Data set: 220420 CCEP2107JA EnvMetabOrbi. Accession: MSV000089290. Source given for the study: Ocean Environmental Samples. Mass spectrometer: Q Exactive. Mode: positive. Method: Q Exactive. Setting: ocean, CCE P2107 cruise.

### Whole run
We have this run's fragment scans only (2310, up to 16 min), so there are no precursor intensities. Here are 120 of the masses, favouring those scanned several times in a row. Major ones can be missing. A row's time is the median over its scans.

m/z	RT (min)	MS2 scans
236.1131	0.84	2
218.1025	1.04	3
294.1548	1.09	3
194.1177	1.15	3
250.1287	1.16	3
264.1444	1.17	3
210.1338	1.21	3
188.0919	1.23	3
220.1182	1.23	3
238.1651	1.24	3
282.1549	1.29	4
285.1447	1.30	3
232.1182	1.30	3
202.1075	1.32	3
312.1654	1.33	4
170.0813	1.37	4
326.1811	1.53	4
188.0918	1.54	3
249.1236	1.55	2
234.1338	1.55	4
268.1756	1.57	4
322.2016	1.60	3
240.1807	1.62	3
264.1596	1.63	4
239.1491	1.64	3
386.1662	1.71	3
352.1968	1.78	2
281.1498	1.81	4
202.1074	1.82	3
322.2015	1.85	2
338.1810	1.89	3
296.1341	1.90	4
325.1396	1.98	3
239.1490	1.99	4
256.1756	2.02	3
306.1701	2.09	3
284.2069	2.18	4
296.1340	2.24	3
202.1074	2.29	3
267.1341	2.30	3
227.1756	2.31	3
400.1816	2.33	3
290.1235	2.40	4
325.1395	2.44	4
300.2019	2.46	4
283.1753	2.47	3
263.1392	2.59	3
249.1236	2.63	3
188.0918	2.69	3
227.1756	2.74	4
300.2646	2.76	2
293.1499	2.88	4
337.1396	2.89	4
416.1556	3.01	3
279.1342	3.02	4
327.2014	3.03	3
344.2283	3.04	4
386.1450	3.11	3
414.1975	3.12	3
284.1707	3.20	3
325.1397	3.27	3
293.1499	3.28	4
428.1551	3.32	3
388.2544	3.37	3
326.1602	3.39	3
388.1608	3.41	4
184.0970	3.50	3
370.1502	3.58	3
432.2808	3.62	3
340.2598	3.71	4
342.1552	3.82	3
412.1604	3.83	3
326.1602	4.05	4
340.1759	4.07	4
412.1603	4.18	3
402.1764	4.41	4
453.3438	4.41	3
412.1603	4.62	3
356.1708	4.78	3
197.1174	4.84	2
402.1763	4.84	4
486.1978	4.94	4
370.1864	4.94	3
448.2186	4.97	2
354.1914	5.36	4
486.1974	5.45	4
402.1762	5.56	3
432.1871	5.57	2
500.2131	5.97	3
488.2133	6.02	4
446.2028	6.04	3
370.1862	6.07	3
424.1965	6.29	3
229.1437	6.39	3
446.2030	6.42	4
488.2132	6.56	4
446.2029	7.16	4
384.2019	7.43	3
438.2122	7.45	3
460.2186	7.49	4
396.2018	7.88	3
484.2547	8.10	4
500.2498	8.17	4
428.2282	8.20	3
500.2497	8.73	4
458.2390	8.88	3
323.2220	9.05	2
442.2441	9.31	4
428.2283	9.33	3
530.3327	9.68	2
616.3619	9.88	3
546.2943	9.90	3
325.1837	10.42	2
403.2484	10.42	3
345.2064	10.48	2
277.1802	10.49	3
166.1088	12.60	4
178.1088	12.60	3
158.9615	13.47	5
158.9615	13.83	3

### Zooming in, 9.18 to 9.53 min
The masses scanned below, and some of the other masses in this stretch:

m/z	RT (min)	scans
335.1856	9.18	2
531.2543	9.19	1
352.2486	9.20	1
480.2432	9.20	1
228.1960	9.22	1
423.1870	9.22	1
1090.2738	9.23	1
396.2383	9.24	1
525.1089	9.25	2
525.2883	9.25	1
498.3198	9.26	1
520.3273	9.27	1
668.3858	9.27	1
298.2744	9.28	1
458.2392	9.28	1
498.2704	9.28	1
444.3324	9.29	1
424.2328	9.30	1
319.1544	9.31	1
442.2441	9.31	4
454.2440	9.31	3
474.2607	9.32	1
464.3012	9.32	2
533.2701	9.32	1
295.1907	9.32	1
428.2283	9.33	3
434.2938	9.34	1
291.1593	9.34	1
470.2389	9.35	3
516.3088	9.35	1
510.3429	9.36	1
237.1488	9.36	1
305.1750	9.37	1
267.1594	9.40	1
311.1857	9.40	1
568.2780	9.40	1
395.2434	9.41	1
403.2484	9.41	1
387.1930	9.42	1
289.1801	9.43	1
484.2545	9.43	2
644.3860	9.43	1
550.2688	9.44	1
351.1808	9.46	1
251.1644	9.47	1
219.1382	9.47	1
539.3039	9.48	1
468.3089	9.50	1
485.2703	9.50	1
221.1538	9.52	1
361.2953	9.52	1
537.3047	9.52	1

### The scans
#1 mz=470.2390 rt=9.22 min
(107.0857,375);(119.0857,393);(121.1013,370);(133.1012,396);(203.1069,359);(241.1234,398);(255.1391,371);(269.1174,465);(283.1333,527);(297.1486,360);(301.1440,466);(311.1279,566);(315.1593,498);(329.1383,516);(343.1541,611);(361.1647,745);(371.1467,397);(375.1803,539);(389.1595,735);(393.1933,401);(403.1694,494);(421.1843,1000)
Likely formula C23H32O9 ([M+NH4]+, ion C23H36NO9+). Confidence 0.96.
Peak formulas, by exact mass:
- m/z 107.0857 C8H11+
- m/z 119.0857 C9H11+
- m/z 121.1013 C9H13+
- m/z 133.1012 C10H13+
- m/z 203.1069 C13H15O2+
- m/z 241.1234 C16H17O2+
- m/z 255.1391 C17H19O2+
- m/z 343.1541 C20H23O5+
- m/z 361.1647 C20H25O6+
- m/z 375.1803 C21H27O6+
- m/z 389.1595 C21H25O7+

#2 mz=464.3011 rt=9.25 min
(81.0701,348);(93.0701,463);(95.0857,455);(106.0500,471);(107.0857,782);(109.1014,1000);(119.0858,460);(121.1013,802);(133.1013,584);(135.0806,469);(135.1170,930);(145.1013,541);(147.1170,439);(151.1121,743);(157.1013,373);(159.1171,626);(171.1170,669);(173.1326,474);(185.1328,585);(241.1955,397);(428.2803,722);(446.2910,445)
Ion formula C26H42NO6+; adduct and structure open. Confidence 1.00.
Peak formulas, by exact mass:
- m/z 81.0701 C6H9+
- m/z 93.0701 C7H9+
- m/z 95.0857 C7H11+
- m/z 106.0500 C3H8NO3+
- m/z 107.0857 C8H11+
- m/z 109.1014 C8H13+
- m/z 119.0858 C9H11+
- m/z 121.1013 C9H13+
- m/z 133.1013 C10H13+
- m/z 135.0806 C9H11O+
- m/z 135.1170 C10H15+
- m/z 145.1013 C11H13+
- m/z 147.1170 C11H15+
- m/z 151.1121 C10H15O+
- m/z 157.1013 C12H13+
- m/z 159.1171 C12H15+
- m/z 171.1170 C13H15+
- m/z 173.1326 C13H17+
- m/z 185.1328 C14H17+
- m/z 241.1955 C18H25+
- m/z 428.2803 C26H38NO4+ loss of 2 H2O
- m/z 446.2910 C26H40NO5+ loss of H2O

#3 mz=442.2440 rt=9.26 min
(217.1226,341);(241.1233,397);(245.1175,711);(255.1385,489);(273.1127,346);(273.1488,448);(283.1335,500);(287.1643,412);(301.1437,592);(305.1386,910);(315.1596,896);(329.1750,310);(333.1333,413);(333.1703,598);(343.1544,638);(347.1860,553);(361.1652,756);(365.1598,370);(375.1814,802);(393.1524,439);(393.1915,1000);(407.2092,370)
Likely formula C22H32O8 ([M+NH4]+, ion C22H36NO8+). Confidence 0.95.
Peak formulas, by exact mass:
- m/z 217.1226 C14H17O2+
- m/z 241.1233 C16H17O2+
- m/z 315.1596 C19H23O4+
- m/z 329.1750 C20H25O4+
- m/z 333.1703 C19H25O5+
- m/z 343.1544 C20H23O5+
- m/z 347.1860 C20H27O5+
- m/z 361.1652 C20H25O6+
- m/z 365.1598 C19H25O7+
- m/z 375.1814 C21H27O6+
- m/z 393.1915 C21H29O7+

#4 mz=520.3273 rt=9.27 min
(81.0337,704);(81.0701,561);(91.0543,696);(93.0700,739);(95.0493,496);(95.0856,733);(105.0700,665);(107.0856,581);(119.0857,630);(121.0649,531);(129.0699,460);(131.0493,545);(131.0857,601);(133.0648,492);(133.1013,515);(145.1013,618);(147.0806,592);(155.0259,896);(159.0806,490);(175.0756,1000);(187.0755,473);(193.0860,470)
Likely formula C29H42O7 ([M+NH4]+, ion C29H46NO7+). Confidence 0.83.
Peak formulas, by exact mass:
- m/z 81.0337 C5H5O+
- m/z 81.0701 C6H9+
- m/z 91.0543 C7H7+
- m/z 93.0700 C7H9+
- m/z 95.0493 C6H7O+
- m/z 95.0856 C7H11+
- m/z 105.0700 C8H9+
- m/z 107.0856 C8H11+
- m/z 119.0857 C9H11+
- m/z 121.0649 C8H9O+
- m/z 129.0699 C10H9+
- m/z 131.0493 C9H7O+
- m/z 131.0857 C10H11+
- m/z 133.0648 C9H9O+
- m/z 133.1013 C10H13+
- m/z 145.1013 C11H13+
- m/z 147.0806 C10H11O+
- m/z 159.0806 C11H11O+
- m/z 175.0756 C11H11O2+
- m/z 187.0755 C12H11O2+
- m/z 193.0860 C11H13O3+

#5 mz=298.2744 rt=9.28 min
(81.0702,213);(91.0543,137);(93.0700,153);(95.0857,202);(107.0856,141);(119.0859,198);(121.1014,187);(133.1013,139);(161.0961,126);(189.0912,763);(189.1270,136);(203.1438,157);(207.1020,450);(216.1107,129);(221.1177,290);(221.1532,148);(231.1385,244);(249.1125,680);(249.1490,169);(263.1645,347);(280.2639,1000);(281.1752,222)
Ion formula C18H36NO2+; adduct and structure open. Much of the strong signal is not assigned to this ion.

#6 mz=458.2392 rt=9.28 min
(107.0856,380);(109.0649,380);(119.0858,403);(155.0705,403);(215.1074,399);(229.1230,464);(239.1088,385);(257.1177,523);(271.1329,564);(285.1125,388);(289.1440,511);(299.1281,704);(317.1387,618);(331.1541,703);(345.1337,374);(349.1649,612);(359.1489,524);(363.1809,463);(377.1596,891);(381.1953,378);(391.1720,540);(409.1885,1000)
Likely formula C22H32O9 ([M+NH4]+, ion C22H36NO9+). Confidence 0.95.
Peak formulas, by exact mass:
- m/z 107.0856 C8H11+
- m/z 109.0649 C7H9O+
- m/z 119.0858 C9H11+
- m/z 155.0705 C8H11O3+
- m/z 215.1074 C14H15O2+
- m/z 229.1230 C15H17O2+
- m/z 331.1541 C19H23O5+
- m/z 345.1337 C19H21O6+
- m/z 349.1649 C19H25O6+
- m/z 359.1489 C20H23O6+
- m/z 363.1809 C20H27O6+
- m/z 377.1596 C20H25O7+

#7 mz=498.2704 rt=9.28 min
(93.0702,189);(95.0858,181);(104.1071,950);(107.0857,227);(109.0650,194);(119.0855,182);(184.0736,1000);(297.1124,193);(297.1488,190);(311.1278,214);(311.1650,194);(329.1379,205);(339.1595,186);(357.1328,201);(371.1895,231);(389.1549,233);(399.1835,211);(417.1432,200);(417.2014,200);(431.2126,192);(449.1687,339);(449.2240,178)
Fragments with one fitting formula: 119.0855 C9H11+, 109.0650 C7H9O+, 107.0857 C8H11+, 104.1071 C5H14NO+, 95.0858 C7H11+, 93.0702 C7H9+. Possible markers: 104.1071 (choline).

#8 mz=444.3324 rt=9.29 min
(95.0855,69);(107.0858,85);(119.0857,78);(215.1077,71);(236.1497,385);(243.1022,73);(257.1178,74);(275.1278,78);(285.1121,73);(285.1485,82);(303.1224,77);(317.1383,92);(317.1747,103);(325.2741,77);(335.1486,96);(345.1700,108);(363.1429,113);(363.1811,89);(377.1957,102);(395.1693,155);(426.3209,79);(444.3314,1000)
Lipid: LDGTS 14:1 (C24H45NO6, [M+H]+).
Peak formulas, by exact mass:
- m/z 95.0855 C7H11+
- m/z 107.0858 C8H11+
- m/z 119.0857 C9H11+
- m/z 215.1077 C14H15O2+
- m/z 236.1497 C10H22NO5+
- m/z 325.2741 C20H37O3+
- m/z 426.3209 C24H44NO5+ loss of H2O
- m/z 444.3314 precursor

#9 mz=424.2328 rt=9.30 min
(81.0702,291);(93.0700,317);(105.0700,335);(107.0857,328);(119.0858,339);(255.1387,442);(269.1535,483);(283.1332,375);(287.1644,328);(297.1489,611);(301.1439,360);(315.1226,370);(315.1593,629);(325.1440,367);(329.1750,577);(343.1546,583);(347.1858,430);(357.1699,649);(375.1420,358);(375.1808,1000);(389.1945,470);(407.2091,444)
Likely formula C22H30O7 ([M+NH4]+, ion C22H34NO7+). Confidence 0.98.
Peak formulas, by exact mass:
- m/z 81.0702 C6H9+
- m/z 93.0700 C7H9+
- m/z 105.0700 C8H9+
- m/z 107.0857 C8H11+
- m/z 119.0858 C9H11+
- m/z 287.1644 C18H23O3+
- m/z 297.1489 C19H21O3+
- m/z 315.1593 C19H23O4+
- m/z 325.1440 C20H21O4+
- m/z 329.1750 C20H25O4+
- m/z 343.1546 C20H23O5+
- m/z 347.1858 C20H27O5+ loss of C2H7NO2
- m/z 357.1699 C21H25O5+
- m/z 375.1808 C21H27O6+

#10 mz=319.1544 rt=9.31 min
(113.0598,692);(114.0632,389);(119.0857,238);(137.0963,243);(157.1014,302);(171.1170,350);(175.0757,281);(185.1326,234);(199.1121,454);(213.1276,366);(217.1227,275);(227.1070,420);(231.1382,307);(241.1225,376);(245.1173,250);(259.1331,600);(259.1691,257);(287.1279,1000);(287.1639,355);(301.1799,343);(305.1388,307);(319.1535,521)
Ion formula probably C18H23O5+. Confidence 0.77.
Peak formulas, by exact mass:
- m/z 113.0598 C6H9O2+
- m/z 119.0857 C9H11+
- m/z 137.0963 C9H13O+
- m/z 157.1014 C12H13+
- m/z 171.1170 C13H15+
- m/z 175.0757 C11H11O2+
- m/z 185.1326 C14H17+
- m/z 199.1121 C14H15O+
- m/z 213.1276 C15H17O+
- m/z 217.1227 C14H17O2+
- m/z 227.1070 C15H15O2+ loss of C3H8O3
- m/z 231.1382 C15H19O2+ loss of C3H4O3
- m/z 241.1225 C16H17O2+ loss of C2H6O3
- m/z 245.1173 C15H17O3+ loss of C3H6O2
- m/z 259.1331 C16H19O3+ loss of C2H4O2
- m/z 287.1279 C17H19O4+ loss of CH4O
- m/z 305.1388 C17H21O5+ loss of CH2
- m/z 319.1535 precursor

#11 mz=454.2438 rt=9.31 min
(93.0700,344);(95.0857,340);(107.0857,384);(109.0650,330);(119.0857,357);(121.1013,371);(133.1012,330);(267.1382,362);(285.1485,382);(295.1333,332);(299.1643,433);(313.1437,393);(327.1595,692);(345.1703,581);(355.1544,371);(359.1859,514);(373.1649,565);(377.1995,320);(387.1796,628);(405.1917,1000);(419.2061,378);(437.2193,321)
Likely formula C23H32O8 ([M+NH4]+, ion C23H36NO8+). Confidence 0.97.
Peak formulas, by exact mass:
- m/z 93.0700 C7H9+
- m/z 95.0857 C7H11+
- m/z 107.0857 C8H11+
- m/z 109.0650 C7H9O+
- m/z 119.0857 C9H11+
- m/z 121.1013 C9H13+
- m/z 133.1012 C10H13+
- m/z 327.1595 C20H23O4+
- m/z 345.1703 C20H25O5+
- m/z 355.1544 C21H23O5+
- m/z 359.1859 C21H27O5+
- m/z 373.1649 C21H25O6+
- m/z 387.1796 C22H27O6+
- m/z 405.1917 C22H29O7+
- m/z 419.2061 C23H31O7+ loss of H2O + NH3

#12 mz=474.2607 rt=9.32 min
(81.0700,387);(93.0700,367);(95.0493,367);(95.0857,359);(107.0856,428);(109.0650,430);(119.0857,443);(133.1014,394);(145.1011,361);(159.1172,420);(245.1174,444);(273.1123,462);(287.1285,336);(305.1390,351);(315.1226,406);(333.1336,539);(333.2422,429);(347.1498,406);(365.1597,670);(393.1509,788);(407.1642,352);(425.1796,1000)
[M+H]+ of LPE 18:4, C23H40NO7P (rule-based lipid annotation).
Peak formulas, by exact mass:
- m/z 81.0700 C6H9+
- m/z 93.0700 C7H9+
- m/z 95.0493 C6H7O+
- m/z 95.0857 C7H11+
- m/z 107.0856 C8H11+
- m/z 109.0650 C7H9O+
- m/z 119.0857 C9H11+
- m/z 133.1014 C10H13+
- m/z 145.1011 C11H13+
- m/z 159.1172 C12H15+
- m/z 245.1174 C15H17O3+
- m/z 273.1123 C12H20NO4P+•
- m/z 287.1285 C13H22NO4P+•
- m/z 315.1226 C14H22NO5P+•
- m/z 333.1336 C14H24NO6P+•
- m/z 333.2422 C21H33O3+
- m/z 347.1498 C15H26NO6P+•

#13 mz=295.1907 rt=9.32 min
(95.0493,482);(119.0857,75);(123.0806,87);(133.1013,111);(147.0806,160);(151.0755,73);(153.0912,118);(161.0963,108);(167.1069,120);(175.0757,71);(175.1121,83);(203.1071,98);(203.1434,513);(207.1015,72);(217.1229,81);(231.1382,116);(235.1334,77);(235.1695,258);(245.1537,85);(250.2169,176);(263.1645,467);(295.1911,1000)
Ion formula C17H27O4+; adduct and structure open. Confidence 1.00.
Peak formulas, by exact mass:
- m/z 95.0493 C6H7O+
- m/z 119.0857 C9H11+
- m/z 123.0806 C8H11O+
- m/z 133.1013 C10H13+
- m/z 147.0806 C10H11O+
- m/z 151.0755 C9H11O2+
- m/z 153.0912 C9H13O2+
- m/z 161.0963 C11H13O+
- m/z 167.1069 C10H15O2+
- m/z 175.1121 C12H15O+
- m/z 203.1434 C14H19O+ loss of C3H8O3
- m/z 207.1015 C12H15O3+ loss of C5H12O
- m/z 217.1229 C14H17O2+
- m/z 231.1382 C15H19O2+
- m/z 235.1334 C14H19O3+ loss of C3H8O
- m/z 235.1695 C15H23O2+ loss of C2H4O2
- m/z 245.1537 C16H21O2+
- m/z 263.1645 C16H23O3+ loss of CH4O
- m/z 295.1911 precursor

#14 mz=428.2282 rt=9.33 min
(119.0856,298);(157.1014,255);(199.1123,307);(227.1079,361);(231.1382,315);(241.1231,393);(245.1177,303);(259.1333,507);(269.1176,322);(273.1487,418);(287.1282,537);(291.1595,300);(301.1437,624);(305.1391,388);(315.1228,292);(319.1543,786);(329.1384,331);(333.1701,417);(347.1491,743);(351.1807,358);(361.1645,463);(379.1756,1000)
Likely formula C21H30O8 ([M+NH4]+, ion C21H34NO8+). Confidence 0.98.
Peak formulas, by exact mass:
- m/z 119.0856 C9H11+
- m/z 157.1014 C12H13+
- m/z 199.1123 C14H15O+
- m/z 227.1079 C15H15O2+
- m/z 231.1382 C15H19O2+
- m/z 291.1595 C17H23O4+
- m/z 301.1437 C18H21O4+
- m/z 315.1228 C18H19O5+
- m/z 319.1543 C18H23O5+
- m/z 329.1384 C19H21O5+
- m/z 333.1701 C19H25O5+
- m/z 347.1491 C19H23O6+
- m/z 351.1807 C19H27O6+ loss of C2H7NO2
- m/z 361.1645 C20H25O6+
- m/z 379.1756 C20H27O7+

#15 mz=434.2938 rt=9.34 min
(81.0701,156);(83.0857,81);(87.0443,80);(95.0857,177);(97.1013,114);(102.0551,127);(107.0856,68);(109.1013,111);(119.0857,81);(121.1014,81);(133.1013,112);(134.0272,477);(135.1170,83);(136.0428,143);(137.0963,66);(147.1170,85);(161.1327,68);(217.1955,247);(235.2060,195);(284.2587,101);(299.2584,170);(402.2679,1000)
Ion formula C22H44NO5S+; adduct and structure open. Confidence 0.98. Likely class: Carboxylic acids and derivatives.
Peak formulas, by exact mass:
- m/z 81.0701 C6H9+
- m/z 83.0857 C6H11+
- m/z 87.0443 C4H7O2+
- m/z 95.0857 C7H11+
- m/z 97.1013 C7H13+
- m/z 102.0551 C4H8NO2+
- m/z 107.0856 C8H11+
- m/z 109.1013 C8H13+
- m/z 119.0857 C9H11+
- m/z 121.1014 C9H13+
- m/z 133.1013 C10H13+
- m/z 134.0272 C4H8NO2S+
- m/z 135.1170 C10H15+
- m/z 136.0428 C4H10NO2S+
- m/z 137.0963 C9H13O+
- m/z 147.1170 C11H15+
- m/z 161.1327 C12H17+
- m/z 217.1955 C16H25+
- m/z 235.2060 C16H27O+
- m/z 284.2587 C17H34NO2+
- m/z 299.2584 C18H35O3+
- m/z 402.2679 C21H40NO4S+ loss of CH4O

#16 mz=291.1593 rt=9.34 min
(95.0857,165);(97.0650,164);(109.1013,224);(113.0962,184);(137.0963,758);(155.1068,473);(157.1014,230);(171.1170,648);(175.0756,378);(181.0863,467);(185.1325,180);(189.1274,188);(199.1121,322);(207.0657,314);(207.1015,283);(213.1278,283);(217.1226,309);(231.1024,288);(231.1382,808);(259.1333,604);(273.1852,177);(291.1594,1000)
Ion formula C17H23O4+; adduct and structure open. Confidence 1.00.
Peak formulas, by exact mass:
- m/z 95.0857 C7H11+
- m/z 97.0650 C6H9O+
- m/z 109.1013 C8H13+
- m/z 113.0962 C7H13O+
- m/z 137.0963 C9H13O+
- m/z 155.1068 C9H15O2+
- m/z 157.1014 C12H13+
- m/z 171.1170 C13H15+
- m/z 175.0756 C11H11O2+
- m/z 181.0863 C10H13O3+
- m/z 185.1325 C14H17+
- m/z 189.1274 C13H17O+
- m/z 199.1121 C14H15O+ loss of C3H8O3
- m/z 207.0657 C11H11O4+ loss of C6H12
- m/z 207.1015 C12H15O3+ loss of C5H8O
- m/z 213.1278 C15H17O+ loss of C2H6O3
- m/z 217.1226 C14H17O2+ loss of C3H6O2
- m/z 231.1024 C14H15O3+ loss of C3H8O
- m/z 231.1382 C15H19O2+ loss of C2H4O2
- m/z 259.1333 C16H19O3+ loss of CH4O
- m/z 291.1594 precursor

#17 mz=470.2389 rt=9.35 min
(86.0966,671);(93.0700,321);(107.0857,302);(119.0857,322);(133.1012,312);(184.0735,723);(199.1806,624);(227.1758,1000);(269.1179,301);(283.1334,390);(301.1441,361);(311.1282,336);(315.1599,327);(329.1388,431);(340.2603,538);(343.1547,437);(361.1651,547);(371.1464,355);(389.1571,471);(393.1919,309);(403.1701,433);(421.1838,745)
Fragments with one fitting formula: 133.1012 C10H13+, 119.0857 C9H11+, 107.0857 C8H11+, 93.0700 C7H9+, 86.0966 C5H12N+.

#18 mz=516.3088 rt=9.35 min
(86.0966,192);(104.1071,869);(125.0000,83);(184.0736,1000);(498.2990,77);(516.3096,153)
Level 3: LPC 18:4 | C26H46NO7P | [M+H]+. Double-bond position and branching are not determined.
Peak formulas, by exact mass:
- m/z 86.0966 C5H12N+
- m/z 104.1071 C5H14NO+
- m/z 125.0000 C2H6O4P+
- m/z 184.0736 C5H15NO4P+
- m/z 498.2990 C26H45NO6P+ loss of H2O
- m/z 516.3096 precursor

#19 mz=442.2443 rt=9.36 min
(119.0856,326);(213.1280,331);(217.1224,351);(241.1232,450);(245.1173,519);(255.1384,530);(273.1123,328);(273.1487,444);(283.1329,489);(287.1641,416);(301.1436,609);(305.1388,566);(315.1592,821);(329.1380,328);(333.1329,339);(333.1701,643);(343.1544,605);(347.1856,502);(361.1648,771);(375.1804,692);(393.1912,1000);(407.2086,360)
Likely formula C22H32O8 ([M+NH4]+, ion C22H36NO8+). Confidence 0.97.
Peak formulas, by exact mass:
- m/z 119.0856 C9H11+
- m/z 213.1280 C15H17O+
- m/z 217.1224 C14H17O2+
- m/z 241.1232 C16H17O2+
- m/z 315.1592 C19H23O4+
- m/z 329.1380 C19H21O5+
- m/z 333.1701 C19H25O5+
- m/z 343.1544 C20H23O5+
- m/z 347.1856 C20H27O5+
- m/z 361.1648 C20H25O6+
- m/z 375.1804 C21H27O6+
- m/z 393.1912 C21H29O7+

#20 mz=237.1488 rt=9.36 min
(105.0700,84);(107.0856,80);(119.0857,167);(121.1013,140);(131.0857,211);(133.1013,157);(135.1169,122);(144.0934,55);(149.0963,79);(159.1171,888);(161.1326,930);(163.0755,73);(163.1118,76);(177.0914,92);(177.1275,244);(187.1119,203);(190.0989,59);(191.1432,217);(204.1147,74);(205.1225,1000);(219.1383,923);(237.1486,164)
Likely formula C14H20O3 ([M+H]+, ion C14H21O3+). Confidence 0.90.
Peak formulas, by exact mass:
- m/z 105.0700 C8H9+
- m/z 107.0856 C8H11+
- m/z 119.0857 C9H11+
- m/z 121.1013 C9H13+
- m/z 131.0857 C10H11+
- m/z 133.1013 C10H13+
- m/z 135.1169 C10H15+
- m/z 149.0963 C10H13O+ loss of C4H8O2
- m/z 159.1171 C12H15+ loss of C2H6O3
- m/z 161.1326 C12H17+ loss of C2H4O3
- m/z 163.0755 C10H11O2+ loss of C4H10O
- m/z 163.1118 C11H15O+ loss of C3H6O2
- m/z 177.0914 C11H13O2+ loss of C3H8O
- m/z 177.1275 C12H17O+ loss of C2H4O2
- m/z 187.1119 C13H15O+
- m/z 191.1432 C13H19O+ loss of CH2O2
- m/z 205.1225 C13H17O2+ loss of CH4O
- m/z 219.1383 C14H19O2+ loss of H2O
- m/z 237.1486 precursor

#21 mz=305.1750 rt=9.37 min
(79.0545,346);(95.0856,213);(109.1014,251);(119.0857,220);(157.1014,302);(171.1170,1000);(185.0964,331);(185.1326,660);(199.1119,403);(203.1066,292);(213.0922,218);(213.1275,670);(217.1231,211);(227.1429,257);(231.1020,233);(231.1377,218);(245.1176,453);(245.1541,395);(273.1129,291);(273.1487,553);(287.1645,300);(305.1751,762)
Ion formula C18H25O4+; adduct and structure open. Confidence 1.00.
Peak formulas, by exact mass:
- m/z 79.0545 C6H7+
- m/z 95.0856 C7H11+
- m/z 109.1014 C8H13+
- m/z 119.0857 C9H11+
- m/z 157.1014 C12H13+
- m/z 171.1170 C13H15+
- m/z 185.0964 C13H13O+
- m/z 185.1326 C14H17+
- m/z 199.1119 C14H15O+
- m/z 203.1066 C13H15O2+
- m/z 213.1275 C15H17O+ loss of C3H8O3
- m/z 217.1231 C14H17O2+ loss of C4H8O2
- m/z 227.1429 C16H19O+ loss of C2H6O3
- m/z 231.1020 C14H15O3+ loss of C4H10O
- m/z 231.1377 C15H19O2+ loss of C3H6O2
- m/z 245.1176 C15H17O3+ loss of C3H8O
- m/z 245.1541 C16H21O2+ loss of C2H4O2
- m/z 273.1487 C17H21O3+ loss of CH4O
- m/z 287.1645 C18H23O3+ loss of H2O
- m/z 305.1751 precursor

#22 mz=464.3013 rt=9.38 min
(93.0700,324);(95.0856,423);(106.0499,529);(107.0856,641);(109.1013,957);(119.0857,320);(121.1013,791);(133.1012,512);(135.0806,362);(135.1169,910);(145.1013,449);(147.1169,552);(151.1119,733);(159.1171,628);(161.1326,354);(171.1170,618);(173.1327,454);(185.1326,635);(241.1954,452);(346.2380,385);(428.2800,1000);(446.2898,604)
Ion formula C26H42NO6+; adduct and structure open. Confidence 1.00.
Peak formulas, by exact mass:
- m/z 93.0700 C7H9+
- m/z 95.0856 C7H11+
- m/z 106.0499 C3H8NO3+
- m/z 107.0856 C8H11+
- m/z 109.1013 C8H13+
- m/z 119.0857 C9H11+
- m/z 121.1013 C9H13+
- m/z 133.1012 C10H13+
- m/z 135.0806 C9H11O+
- m/z 135.1169 C10H15+
- m/z 145.1013 C11H13+
- m/z 147.1169 C11H15+
- m/z 151.1119 C10H15O+
- m/z 159.1171 C12H15+
- m/z 161.1326 C12H17+
- m/z 171.1170 C13H15+
- m/z 173.1327 C13H17+
- m/z 185.1326 C14H17+
- m/z 241.1954 C18H25+
- m/z 346.2380 C21H32NO3+
- m/z 428.2800 C26H38NO4+ loss of 2 H2O
- m/z 446.2898 C26H40NO5+ loss of H2O

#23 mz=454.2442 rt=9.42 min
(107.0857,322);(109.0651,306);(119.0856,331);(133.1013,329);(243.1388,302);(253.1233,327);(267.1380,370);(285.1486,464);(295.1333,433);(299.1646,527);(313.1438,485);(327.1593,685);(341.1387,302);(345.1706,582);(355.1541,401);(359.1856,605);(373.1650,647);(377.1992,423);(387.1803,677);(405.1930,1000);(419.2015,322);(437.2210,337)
Likely formula C23H32O8 ([M+NH4]+, ion C23H36NO8+). Confidence 0.97.
Peak formulas, by exact mass:
- m/z 107.0857 C8H11+
- m/z 109.0651 C7H9O+
- m/z 119.0856 C9H11+
- m/z 133.1013 C10H13+
- m/z 243.1388 C16H19O2+
- m/z 327.1593 C20H23O4+
- m/z 341.1387 C20H21O5+
- m/z 345.1706 C20H25O5+
- m/z 355.1541 C21H23O5+
- m/z 359.1856 C21H27O5+
- m/z 373.1650 C21H25O6+
- m/z 387.1803 C22H27O6+

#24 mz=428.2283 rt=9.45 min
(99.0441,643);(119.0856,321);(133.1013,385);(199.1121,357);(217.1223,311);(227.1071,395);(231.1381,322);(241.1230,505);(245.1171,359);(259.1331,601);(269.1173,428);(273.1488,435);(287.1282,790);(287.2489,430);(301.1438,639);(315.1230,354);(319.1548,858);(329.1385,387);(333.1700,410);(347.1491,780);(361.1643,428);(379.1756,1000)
Likely formula C21H30O8 ([M+NH4]+, ion C21H34NO8+). Confidence 0.97.
Peak formulas, by exact mass:
- m/z 99.0441 C5H7O2+
- m/z 119.0856 C9H11+
- m/z 133.1013 C10H13+
- m/z 199.1121 C14H15O+
- m/z 217.1223 C14H17O2+
- m/z 227.1071 C15H15O2+
- m/z 231.1381 C15H19O2+
- m/z 301.1438 C18H21O4+
- m/z 315.1230 C18H19O5+
- m/z 319.1548 C18H23O5+
- m/z 329.1385 C19H21O5+
- m/z 333.1700 C19H25O5+
- m/z 347.1491 C19H23O6+
- m/z 361.1643 C20H25O6+
- m/z 379.1756 C20H27O7+

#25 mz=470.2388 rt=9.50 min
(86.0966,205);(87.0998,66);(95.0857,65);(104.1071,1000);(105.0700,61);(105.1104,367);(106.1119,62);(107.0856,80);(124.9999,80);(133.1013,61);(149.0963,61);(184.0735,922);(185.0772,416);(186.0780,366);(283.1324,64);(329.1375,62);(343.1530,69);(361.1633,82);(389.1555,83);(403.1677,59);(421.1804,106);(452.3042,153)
Fragments with one fitting formula: 149.0963 C10H13O+, 133.1013 C10H13+, 107.0856 C8H11+, 105.0700 C8H9+, 104.1071 C5H14NO+, 95.0857 C7H11+, 86.0966 C5H12N+. Possible markers: 104.1071 (choline).

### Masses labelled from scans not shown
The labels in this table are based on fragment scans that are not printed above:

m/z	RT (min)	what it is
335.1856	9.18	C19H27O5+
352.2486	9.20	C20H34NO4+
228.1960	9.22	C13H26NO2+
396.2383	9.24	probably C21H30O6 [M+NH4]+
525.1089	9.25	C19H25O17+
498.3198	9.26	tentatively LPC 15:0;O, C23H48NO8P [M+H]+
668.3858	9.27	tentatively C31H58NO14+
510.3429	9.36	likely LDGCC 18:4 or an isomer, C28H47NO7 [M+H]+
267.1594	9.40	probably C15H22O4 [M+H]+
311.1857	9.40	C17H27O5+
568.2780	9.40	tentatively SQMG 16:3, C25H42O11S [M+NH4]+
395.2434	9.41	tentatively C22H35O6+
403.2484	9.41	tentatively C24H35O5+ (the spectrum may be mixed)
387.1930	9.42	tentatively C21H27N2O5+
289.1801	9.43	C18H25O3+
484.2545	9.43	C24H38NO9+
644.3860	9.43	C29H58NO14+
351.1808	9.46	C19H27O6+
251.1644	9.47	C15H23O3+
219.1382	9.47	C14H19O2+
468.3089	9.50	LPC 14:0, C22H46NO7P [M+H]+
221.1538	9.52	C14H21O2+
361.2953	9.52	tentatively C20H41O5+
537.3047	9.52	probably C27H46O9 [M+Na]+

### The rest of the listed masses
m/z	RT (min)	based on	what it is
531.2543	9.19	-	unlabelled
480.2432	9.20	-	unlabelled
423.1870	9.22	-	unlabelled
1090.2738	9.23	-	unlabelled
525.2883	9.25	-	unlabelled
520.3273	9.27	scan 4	probably C29H42O7 [M+NH4]+
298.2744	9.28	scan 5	probably C18H36NO2+ (the spectrum may be mixed)
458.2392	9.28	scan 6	probably C22H32O9 [M+NH4]+
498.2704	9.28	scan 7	unlabelled
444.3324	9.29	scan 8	LDGTS 14:1, C24H45NO6 [M+H]+
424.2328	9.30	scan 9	probably C22H30O7 [M+NH4]+
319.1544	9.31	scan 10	tentatively C18H23O5+
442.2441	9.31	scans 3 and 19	probably C22H32O8 [M+NH4]+
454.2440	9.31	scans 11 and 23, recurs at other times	probably C23H32O8 [M+NH4]+ (perhaps background, or a peak's tail)
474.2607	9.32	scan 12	LPE 18:4, C23H40NO7P [M+H]+
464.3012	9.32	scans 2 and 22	C26H42NO6+
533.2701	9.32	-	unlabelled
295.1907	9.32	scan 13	C17H27O4+
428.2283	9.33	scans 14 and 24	probably C21H30O8 [M+NH4]+
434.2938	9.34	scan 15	C22H44NO5S+
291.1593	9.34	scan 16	C17H23O4+
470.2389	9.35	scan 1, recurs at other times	probably C23H32O9 [M+NH4]+ (perhaps background, or a peak's tail)
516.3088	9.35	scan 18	LPC 18:4, C26H46NO7P [M+H]+
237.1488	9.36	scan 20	probably C14H20O3 [M+H]+
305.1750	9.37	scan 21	C18H25O4+
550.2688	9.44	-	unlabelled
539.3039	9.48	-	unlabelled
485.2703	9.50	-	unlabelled